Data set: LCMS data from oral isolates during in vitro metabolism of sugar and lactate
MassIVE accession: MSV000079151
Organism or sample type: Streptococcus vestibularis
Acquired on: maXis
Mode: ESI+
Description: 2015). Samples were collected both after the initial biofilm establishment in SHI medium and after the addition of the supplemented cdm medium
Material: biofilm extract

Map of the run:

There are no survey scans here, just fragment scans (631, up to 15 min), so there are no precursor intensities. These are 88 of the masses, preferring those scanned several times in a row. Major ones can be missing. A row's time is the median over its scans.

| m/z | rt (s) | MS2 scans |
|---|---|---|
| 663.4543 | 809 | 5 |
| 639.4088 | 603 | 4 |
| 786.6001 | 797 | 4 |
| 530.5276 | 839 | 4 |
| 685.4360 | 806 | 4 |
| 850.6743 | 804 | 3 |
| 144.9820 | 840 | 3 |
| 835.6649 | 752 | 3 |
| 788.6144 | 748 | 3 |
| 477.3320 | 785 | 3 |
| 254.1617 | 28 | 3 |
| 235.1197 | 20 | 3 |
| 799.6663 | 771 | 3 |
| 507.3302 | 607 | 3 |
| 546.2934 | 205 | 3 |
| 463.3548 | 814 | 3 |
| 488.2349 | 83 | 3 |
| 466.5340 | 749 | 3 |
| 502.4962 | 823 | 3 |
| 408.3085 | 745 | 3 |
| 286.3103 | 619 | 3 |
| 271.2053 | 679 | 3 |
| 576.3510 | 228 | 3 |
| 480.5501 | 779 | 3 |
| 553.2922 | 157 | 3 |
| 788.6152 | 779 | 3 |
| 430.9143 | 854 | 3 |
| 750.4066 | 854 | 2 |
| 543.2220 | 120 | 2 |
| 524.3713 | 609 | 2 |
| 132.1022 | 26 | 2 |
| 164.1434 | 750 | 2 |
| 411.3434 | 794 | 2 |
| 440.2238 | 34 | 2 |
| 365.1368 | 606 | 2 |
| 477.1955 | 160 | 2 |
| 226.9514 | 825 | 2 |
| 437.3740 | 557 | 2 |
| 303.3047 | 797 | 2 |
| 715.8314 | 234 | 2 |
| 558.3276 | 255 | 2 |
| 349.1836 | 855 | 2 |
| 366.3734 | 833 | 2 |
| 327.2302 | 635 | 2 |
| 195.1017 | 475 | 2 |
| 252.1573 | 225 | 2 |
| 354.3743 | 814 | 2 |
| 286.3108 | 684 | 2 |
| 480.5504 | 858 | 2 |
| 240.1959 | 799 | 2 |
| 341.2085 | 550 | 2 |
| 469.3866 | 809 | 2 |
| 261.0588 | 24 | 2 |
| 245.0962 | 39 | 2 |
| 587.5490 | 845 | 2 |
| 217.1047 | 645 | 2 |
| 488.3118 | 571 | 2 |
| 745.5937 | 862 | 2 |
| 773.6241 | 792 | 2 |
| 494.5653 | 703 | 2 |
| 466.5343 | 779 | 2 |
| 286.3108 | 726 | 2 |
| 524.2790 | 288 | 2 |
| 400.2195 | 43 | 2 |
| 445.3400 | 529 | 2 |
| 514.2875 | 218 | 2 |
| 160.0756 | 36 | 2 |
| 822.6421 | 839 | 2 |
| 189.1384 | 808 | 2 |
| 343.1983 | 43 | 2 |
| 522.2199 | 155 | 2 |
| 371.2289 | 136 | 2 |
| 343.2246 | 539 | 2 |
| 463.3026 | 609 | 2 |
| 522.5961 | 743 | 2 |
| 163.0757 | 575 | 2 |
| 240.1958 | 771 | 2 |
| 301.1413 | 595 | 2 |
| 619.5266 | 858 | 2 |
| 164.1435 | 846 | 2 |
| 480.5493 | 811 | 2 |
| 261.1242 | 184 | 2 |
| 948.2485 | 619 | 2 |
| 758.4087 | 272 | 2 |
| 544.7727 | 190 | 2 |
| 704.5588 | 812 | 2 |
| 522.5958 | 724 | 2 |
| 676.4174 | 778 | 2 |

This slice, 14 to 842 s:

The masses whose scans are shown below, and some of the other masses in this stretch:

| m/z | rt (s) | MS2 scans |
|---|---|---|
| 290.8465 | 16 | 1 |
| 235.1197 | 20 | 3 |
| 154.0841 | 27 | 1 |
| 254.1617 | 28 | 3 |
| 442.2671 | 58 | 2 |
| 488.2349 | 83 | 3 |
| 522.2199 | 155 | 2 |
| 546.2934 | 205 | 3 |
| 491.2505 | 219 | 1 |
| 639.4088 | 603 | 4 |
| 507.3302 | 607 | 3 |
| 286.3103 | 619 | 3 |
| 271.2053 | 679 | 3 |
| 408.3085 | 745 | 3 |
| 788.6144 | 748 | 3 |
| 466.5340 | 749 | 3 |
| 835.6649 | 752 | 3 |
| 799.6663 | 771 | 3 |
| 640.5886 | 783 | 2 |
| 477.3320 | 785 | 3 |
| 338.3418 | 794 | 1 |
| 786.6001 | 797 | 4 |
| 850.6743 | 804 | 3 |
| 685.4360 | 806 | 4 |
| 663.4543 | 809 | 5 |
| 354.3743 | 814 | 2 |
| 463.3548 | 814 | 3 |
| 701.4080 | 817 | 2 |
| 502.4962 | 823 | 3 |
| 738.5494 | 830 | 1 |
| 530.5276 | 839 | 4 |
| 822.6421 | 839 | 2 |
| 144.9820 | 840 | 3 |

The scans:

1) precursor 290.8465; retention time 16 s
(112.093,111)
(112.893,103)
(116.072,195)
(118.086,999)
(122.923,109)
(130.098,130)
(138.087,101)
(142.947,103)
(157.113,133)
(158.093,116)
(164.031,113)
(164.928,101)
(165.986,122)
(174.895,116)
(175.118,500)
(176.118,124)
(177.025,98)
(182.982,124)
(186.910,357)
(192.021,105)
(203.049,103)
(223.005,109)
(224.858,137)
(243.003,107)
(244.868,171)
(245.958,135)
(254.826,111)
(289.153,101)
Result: No formula scored well. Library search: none.

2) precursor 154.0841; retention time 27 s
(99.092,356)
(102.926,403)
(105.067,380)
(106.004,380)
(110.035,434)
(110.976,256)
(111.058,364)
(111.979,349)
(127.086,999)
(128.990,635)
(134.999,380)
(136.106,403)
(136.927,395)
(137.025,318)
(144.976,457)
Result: Ion formula C6H13NNaO2+; adduct and structure open. This ion alone may not settle the call. Much of the strong signal is not assigned to this ion.

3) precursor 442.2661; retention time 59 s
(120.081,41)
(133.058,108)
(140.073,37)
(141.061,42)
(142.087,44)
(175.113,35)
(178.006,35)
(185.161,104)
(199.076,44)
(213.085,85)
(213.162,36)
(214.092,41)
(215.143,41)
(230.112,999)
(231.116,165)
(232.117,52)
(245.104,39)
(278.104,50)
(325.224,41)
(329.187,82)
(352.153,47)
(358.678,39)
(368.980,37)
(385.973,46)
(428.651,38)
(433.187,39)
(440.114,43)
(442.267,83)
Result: Ion C20H36N5O6+, likely [M+H]+ of C20H35N5O6; structure open.
Possible structures for C20H35N5O6 [M+H]+ (probability): 10% CCC(C)C(N)C(=O)NC(C(=O)N1CCCC1C(=O)NC(CC(N)=O)C(=O)O)C(C)C (in silico); 7% CC(C)CC(N)C(=O)NC(C(=O)N1CCCC1C(=O)NC(CC(N)=O)C(=O)O)C(C)C (in silico); 83% none of these

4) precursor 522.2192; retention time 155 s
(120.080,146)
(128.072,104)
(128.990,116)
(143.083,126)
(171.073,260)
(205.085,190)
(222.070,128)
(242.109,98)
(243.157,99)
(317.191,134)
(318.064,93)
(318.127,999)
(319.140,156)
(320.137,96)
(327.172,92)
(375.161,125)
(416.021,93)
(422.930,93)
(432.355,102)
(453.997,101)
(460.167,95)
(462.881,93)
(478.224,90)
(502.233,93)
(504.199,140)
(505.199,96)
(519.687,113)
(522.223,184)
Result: Neutral losses: C8H13NO5 to 319.140. Low-mass fragments fit 128.072 C6H10NO2+. No formula scored well. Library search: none.

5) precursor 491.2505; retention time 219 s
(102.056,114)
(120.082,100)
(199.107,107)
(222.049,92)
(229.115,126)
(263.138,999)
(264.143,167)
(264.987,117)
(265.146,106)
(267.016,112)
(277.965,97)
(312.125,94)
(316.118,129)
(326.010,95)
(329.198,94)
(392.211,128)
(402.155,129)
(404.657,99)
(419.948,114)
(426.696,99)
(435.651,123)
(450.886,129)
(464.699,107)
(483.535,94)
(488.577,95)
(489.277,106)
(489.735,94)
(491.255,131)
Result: Low-mass fragments fit 102.056 C4H8NO2+. No formula scored well. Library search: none.

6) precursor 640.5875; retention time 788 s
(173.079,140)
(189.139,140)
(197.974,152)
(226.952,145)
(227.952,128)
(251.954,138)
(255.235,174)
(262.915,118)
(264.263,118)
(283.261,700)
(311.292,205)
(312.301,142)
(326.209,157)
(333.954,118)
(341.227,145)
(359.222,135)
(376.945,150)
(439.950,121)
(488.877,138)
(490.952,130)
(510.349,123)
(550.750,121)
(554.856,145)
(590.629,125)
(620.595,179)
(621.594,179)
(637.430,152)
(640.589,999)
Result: Candidate ion formulas, none certain: C39H78NO5+, score 0.13. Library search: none.

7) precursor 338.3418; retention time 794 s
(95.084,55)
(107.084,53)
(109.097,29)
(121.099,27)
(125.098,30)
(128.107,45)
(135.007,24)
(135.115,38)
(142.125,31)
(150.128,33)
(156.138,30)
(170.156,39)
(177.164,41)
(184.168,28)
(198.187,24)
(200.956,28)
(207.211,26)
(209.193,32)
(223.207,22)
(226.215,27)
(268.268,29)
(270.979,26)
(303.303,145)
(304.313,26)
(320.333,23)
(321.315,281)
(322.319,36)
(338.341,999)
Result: Ion formula C22H44NO+; adduct and structure open.

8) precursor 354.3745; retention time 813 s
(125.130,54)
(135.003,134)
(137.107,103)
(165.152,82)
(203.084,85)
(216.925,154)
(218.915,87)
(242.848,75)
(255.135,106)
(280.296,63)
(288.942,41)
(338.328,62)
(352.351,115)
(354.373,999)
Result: Best ion formula, uncertain: C23H48NO+. A better scan would help confirm this.

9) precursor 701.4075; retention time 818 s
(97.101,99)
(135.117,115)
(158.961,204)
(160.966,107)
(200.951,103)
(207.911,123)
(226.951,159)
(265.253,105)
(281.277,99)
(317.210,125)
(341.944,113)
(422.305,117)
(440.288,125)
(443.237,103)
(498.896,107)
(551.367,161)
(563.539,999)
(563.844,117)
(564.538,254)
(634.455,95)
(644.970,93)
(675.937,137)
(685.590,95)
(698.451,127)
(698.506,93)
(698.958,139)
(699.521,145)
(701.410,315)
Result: Low-mass fragments fit 135.117 C10H15+, 97.101 C7H13+. No formula scored well. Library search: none.

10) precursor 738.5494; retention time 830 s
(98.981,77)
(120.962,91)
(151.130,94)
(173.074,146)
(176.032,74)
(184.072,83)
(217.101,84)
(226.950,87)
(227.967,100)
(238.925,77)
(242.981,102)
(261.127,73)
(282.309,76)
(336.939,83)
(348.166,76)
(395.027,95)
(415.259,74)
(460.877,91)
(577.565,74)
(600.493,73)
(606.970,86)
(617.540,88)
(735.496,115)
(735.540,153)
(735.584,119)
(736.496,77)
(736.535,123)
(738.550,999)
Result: ether phosphatidylcholine; PC O-34:5; C42H76NO7P; [M+H]+. Sum composition; the individual chains are not resolved.

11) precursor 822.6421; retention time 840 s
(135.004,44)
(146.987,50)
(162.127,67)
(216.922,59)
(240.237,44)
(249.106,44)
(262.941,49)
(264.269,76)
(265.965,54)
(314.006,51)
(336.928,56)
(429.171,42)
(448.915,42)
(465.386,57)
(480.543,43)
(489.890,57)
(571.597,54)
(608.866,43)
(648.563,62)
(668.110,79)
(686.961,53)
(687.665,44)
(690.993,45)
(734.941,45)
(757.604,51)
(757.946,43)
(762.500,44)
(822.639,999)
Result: Lipid: PC O-40:5 (C48H88NO7P, [M+H]+). Sum composition; the individual chains are not resolved.

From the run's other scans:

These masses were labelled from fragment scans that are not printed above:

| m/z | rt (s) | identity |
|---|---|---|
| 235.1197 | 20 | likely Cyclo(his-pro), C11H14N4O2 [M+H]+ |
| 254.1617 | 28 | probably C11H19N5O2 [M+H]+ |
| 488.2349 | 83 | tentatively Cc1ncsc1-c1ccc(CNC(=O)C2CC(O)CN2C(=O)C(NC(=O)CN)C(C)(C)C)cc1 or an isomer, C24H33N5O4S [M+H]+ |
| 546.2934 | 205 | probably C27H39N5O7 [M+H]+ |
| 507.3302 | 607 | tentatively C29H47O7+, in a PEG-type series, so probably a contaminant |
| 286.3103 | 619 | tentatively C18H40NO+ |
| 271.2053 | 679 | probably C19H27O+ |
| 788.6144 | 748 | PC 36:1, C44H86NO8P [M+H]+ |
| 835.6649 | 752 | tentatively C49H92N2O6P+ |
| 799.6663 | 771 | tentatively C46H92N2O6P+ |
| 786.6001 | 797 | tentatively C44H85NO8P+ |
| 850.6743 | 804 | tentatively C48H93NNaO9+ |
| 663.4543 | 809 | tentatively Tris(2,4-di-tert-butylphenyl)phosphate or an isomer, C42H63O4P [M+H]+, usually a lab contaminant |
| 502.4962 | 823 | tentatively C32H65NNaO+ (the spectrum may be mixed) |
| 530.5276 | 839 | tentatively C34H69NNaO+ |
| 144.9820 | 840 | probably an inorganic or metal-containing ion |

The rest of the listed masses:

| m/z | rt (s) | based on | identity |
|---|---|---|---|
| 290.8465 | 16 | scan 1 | unlabelled |
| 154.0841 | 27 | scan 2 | probably C6H13NNaO2+ (the spectrum may be mixed) |
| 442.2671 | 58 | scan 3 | probably C20H35N5O6 [M+H]+ |
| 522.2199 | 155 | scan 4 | unlabelled |
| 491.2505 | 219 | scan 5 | unlabelled |
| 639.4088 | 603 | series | probably an ethoxylated polymer, in a series 44.026 Da apart in neutral mass |
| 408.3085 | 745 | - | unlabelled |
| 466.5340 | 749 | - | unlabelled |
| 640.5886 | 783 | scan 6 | unlabelled |
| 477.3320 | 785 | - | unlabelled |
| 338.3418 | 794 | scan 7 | C22H44NO+ |
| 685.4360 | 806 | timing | probably [M+Na]+ of the molecule that gives 663.4543 (tentatively Tris(2,4-di-tert-butylphenyl)phosphate or an isomer), usually a lab contaminant |
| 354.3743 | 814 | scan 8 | tentatively C23H48NO+ |
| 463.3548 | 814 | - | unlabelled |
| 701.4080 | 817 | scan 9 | unlabelled |
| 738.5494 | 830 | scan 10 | PC O-34:5, C42H76NO7P [M+H]+ |
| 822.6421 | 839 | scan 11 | PC O-40:5, C48H88NO7P [M+H]+ |

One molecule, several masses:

- At 809 s, 2 masses probably come from one molecule, tentatively Tris(2,4-di-tert-butylphenyl)phosphate or an isomer (C42H63O4P), usually a lab contaminant: 663.4543 [M+H]+ and 685.4360 [M+Na]+.